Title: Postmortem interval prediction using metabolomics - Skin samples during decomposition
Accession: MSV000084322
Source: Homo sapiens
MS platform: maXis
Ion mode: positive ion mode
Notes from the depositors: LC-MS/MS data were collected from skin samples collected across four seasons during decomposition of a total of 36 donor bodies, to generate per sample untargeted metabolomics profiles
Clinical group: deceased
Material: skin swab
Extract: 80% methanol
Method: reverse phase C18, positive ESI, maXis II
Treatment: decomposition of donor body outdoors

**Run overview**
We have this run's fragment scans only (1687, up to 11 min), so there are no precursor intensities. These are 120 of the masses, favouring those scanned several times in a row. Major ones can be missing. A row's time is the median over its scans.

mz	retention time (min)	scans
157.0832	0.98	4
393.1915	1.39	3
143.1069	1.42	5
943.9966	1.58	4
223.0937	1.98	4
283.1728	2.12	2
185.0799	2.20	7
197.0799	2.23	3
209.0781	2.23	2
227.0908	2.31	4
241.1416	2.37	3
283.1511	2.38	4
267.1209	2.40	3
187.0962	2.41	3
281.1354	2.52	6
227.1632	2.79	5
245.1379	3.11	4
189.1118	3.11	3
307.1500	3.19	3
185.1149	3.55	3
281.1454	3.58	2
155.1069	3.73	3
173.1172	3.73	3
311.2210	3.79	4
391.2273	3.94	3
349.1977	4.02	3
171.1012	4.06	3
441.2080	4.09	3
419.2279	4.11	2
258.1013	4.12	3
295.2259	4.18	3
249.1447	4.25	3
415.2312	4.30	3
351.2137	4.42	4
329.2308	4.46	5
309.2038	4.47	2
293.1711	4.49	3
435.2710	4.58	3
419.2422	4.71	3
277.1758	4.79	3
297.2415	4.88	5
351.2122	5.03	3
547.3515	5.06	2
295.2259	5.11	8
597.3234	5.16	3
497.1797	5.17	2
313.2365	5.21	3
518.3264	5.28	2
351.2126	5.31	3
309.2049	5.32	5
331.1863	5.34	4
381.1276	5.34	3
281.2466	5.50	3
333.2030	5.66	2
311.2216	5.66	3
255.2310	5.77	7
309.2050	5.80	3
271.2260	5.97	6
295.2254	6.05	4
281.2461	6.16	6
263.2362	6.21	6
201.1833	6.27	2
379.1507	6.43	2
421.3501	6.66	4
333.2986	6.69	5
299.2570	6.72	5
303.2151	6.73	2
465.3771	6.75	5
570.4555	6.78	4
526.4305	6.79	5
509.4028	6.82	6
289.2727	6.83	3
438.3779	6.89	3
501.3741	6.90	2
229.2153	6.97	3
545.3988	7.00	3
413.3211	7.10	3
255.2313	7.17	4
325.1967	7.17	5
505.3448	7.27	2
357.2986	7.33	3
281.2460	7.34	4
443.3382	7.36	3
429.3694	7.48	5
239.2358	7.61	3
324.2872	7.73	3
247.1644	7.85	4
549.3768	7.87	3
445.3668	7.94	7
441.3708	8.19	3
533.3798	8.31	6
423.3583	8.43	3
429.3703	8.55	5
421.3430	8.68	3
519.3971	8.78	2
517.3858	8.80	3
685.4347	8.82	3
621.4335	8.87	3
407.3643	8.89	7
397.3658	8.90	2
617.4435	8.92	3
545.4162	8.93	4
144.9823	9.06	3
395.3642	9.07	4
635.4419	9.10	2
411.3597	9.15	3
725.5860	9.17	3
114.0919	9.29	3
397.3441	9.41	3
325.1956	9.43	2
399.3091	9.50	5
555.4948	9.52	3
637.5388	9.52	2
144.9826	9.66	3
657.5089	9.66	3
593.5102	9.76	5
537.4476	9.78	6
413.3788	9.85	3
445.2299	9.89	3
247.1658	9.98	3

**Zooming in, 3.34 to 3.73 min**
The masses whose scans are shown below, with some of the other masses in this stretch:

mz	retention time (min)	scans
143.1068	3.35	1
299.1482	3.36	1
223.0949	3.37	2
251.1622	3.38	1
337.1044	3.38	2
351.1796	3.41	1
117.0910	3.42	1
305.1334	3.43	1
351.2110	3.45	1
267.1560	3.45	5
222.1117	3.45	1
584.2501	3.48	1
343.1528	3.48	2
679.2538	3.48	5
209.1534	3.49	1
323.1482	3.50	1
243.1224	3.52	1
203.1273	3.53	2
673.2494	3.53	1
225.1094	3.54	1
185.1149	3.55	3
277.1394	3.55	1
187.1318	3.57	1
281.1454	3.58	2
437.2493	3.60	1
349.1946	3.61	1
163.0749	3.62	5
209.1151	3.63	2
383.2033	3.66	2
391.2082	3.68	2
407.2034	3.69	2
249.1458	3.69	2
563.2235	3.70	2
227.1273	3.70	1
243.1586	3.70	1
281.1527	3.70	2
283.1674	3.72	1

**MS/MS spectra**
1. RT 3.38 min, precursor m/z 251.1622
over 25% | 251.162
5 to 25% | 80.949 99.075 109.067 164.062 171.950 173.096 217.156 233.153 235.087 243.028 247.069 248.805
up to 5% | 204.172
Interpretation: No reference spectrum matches. No confident formula. Mass differences fit H2O to 233.153.

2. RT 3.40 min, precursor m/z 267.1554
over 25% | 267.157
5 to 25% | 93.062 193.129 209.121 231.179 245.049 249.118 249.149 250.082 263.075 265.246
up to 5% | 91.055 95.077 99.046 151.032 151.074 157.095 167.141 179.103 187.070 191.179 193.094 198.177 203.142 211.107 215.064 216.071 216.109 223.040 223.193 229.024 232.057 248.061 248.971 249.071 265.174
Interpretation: Best ion formula, uncertain: C15H23O4+. A better scan would help confirm this.

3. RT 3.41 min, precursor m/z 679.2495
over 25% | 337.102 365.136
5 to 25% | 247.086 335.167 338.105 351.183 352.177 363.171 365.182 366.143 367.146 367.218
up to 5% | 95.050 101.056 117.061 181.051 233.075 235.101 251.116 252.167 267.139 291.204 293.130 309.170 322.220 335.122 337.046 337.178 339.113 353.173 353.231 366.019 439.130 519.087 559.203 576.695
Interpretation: Best ion formula, uncertain: C35H35N8O5S+. A better scan would help confirm this. (p = 0.62).
Chance of each structure for C35H34N8O5S [M+H]+: [C-]#[N+]C(=Cc1cc2c(s1)-c1ccc(N(C)CCOC(=O)NCc3ccc(COc4nc(N)nc5nc[nH]c45)cc3)cc1C2(C)C)C(=O)OC: 0.16; COC(=O)C(C#N)=Cc1cc2c(s1)-c1ccc(N(C)CCOC(=O)NCc3ccc(COc4nc(N)nc5nc[nH]c45)cc3)cc1C2(C)C: 0.09; not listed: 0.75

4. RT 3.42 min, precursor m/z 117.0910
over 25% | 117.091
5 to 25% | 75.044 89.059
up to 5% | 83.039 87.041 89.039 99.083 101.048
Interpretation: C6H13O2+; most likely C6H12O2 as [M+H]+. No structure assigned. A better scan would help confirm this. (p = 0.89).
Chance of each structure for C6H12O2 [M+H]+: 2-Methylvaleric Acid, CCCC(C)C(=O)O: 0.14; 2-ethylbutyric acid, CCC(CC)C(=O)O: 0.12; hexanoate, CCCCCC(=O)O: 0.10; 2,2-dimethylbutyric acid, CCC(C)(C)C(=O)O: 0.09; Butyl acetate, CCCCOC(C)=O: 0.08; not listed: 0.47

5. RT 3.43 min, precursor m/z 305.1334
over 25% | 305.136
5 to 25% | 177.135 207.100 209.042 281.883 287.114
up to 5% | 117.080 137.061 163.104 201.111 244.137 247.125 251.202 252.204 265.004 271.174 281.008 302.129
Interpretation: Best ion formula, uncertain: C15H22NaO5+. This ion alone may not settle the call.

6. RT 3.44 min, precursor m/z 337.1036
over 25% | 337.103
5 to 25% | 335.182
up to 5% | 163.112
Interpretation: Best ion formula, uncertain: C18H18NaO5+. This ion alone may not settle the call.

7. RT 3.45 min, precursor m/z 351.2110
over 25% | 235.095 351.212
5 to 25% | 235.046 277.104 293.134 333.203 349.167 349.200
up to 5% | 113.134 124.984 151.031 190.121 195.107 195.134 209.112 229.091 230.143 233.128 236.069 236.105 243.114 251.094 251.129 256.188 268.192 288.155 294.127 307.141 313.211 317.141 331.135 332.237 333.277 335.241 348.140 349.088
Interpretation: Best ion formula, uncertain: C18H32NaO5+. This ion alone may not settle the call.

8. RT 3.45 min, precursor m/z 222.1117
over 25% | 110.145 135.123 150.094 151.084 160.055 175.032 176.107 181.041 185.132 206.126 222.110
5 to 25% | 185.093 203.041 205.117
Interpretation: Best ion formula, uncertain: C12H16NO3+. A better scan would help confirm this. Much of the strong signal is not assigned to this ion.

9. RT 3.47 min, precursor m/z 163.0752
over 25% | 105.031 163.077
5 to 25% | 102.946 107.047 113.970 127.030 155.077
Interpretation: Ion formula C10H11O2+; adduct and structure open. A better scan would help confirm this.

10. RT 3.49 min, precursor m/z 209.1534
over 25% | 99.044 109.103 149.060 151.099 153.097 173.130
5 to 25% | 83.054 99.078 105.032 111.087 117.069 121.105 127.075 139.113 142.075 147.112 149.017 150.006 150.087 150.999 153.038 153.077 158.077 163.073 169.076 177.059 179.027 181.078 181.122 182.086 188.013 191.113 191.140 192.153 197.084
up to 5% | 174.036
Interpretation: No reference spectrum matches. No confident formula. Mass differences fit C2H4 to 181.122. Small ions: 109.103 C8H13+.

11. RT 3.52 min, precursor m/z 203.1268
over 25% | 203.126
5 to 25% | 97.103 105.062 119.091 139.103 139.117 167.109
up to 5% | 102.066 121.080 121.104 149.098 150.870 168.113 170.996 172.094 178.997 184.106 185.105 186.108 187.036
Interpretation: Ion formula C10H19O4+; adduct and structure open. A better scan would help confirm this.

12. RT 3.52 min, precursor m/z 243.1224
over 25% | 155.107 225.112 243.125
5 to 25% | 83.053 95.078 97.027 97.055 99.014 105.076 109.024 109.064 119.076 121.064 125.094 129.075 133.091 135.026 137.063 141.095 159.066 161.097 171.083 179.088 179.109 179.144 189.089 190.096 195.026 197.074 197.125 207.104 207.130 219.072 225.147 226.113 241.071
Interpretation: Fragments: 225.112 C12H17O4+, 207.104 C12H15O3+, 161.097 C11H13O+, 155.107 C9H15O2+. Best ion formula, uncertain: C12H19O5+. (p = 0.82)

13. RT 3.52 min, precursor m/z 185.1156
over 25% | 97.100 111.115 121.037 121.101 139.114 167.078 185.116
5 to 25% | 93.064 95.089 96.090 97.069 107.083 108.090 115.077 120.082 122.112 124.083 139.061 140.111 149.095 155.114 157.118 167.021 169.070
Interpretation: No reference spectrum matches. No confident formula. Mass differences fit 2 H2O to 149.095, CH2O2 + H2O to 121.101, C2H2O3 to 111.115. Small ions: 115.077 C6H11O2+, 97.100 C7H13+.

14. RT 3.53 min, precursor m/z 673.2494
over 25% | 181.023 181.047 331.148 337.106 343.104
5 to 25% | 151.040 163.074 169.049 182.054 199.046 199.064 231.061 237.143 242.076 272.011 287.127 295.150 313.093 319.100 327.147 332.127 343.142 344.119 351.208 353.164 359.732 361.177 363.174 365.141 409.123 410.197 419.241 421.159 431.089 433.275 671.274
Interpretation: C34H41O14+; most likely C34H40O14 as [M+H]+. No structure assigned. (p = 0.81) Likely class: Tannins. A better scan would help confirm this.

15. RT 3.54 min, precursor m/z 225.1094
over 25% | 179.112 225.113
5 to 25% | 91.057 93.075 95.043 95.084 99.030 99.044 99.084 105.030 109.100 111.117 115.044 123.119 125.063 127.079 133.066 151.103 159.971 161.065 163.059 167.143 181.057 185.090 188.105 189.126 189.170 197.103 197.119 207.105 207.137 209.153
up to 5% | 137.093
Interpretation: Best ion formula, uncertain: C12H17O4+. A better scan would help confirm this. Much of the strong signal is not assigned to this ion.

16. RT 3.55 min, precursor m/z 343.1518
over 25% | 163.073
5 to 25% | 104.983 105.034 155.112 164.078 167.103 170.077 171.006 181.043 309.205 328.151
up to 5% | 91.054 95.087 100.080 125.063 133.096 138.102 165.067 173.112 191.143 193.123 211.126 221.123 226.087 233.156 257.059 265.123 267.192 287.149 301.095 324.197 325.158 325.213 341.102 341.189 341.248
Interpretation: Assigned product ions: 105.034 C7H5O+, 104.983 C2HO5+, 95.087 C7H11+, 91.054 C7H7+. Best ion formula, uncertain: C20H23O5+. Much of the strong signal is not assigned to this ion.

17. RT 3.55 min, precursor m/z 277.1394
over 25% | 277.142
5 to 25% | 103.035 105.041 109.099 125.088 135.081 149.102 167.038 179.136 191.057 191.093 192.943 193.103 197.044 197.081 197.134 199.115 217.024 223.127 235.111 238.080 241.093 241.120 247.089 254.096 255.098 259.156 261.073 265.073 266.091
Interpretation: Best ion formula, uncertain: C14H22NaO4+. This ion alone may not settle the call.

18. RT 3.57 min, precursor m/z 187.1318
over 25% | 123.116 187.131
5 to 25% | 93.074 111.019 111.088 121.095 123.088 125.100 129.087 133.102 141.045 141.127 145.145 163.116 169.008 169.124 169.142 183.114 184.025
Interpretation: C10H19O3+; most likely C10H18O3 as [M+H]+. No structure assigned.

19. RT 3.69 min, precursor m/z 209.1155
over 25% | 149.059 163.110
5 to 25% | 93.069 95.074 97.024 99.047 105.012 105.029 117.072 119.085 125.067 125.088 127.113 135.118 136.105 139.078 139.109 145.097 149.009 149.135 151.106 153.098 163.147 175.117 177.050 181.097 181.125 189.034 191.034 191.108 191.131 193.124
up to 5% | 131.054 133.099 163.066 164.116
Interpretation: Elutes with scan 18, and together they fit one molecule, C10H18O3, as [M+H]+ there and [M+Na]+ here. From this scan alone: Best ion formula, uncertain: C12H17O3+.

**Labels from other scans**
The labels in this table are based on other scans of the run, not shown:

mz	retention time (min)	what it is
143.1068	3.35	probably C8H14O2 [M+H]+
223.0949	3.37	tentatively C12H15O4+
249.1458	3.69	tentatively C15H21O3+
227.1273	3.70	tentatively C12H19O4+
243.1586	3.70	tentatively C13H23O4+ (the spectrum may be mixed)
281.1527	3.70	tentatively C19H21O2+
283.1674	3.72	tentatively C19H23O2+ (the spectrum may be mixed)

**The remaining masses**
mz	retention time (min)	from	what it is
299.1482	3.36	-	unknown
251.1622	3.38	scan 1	unknown
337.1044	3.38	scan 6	tentatively C18H18NaO5+
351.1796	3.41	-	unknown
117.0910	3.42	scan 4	probably C6H12O2 [M+H]+
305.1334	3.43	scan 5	tentatively C15H22NaO5+
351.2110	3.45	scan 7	tentatively C18H32NaO5+
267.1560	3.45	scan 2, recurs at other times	tentatively C15H23O4+ (perhaps background, or a peak's tail)
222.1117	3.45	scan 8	tentatively C12H16NO3+ (the spectrum may be mixed)
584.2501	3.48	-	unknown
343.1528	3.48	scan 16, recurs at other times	tentatively C20H23O5+ (the spectrum may be mixed) (perhaps background, or a peak's tail)
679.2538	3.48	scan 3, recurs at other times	tentatively C35H35N8O5S+ (perhaps background, or a peak's tail)
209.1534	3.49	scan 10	unknown
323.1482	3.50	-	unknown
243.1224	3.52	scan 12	tentatively C12H19O5+
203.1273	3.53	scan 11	probably C10H19O4+
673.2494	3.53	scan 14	probably C34H40O14 [M+H]+
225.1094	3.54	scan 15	tentatively C12H17O4+ (the spectrum may be mixed)
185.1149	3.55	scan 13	unknown
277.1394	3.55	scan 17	tentatively C14H22NaO4+
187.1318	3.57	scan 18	probably C10H18O3 [M+H]+
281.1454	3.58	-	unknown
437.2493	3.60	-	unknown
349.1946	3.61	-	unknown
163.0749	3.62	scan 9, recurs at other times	probably C10H11O2+ (perhaps background, or a peak's tail)
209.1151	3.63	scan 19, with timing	tentatively C12H17O3+, though it may just be [M+Na]+ of the molecule that gives 187.1318 (C10H18O3)
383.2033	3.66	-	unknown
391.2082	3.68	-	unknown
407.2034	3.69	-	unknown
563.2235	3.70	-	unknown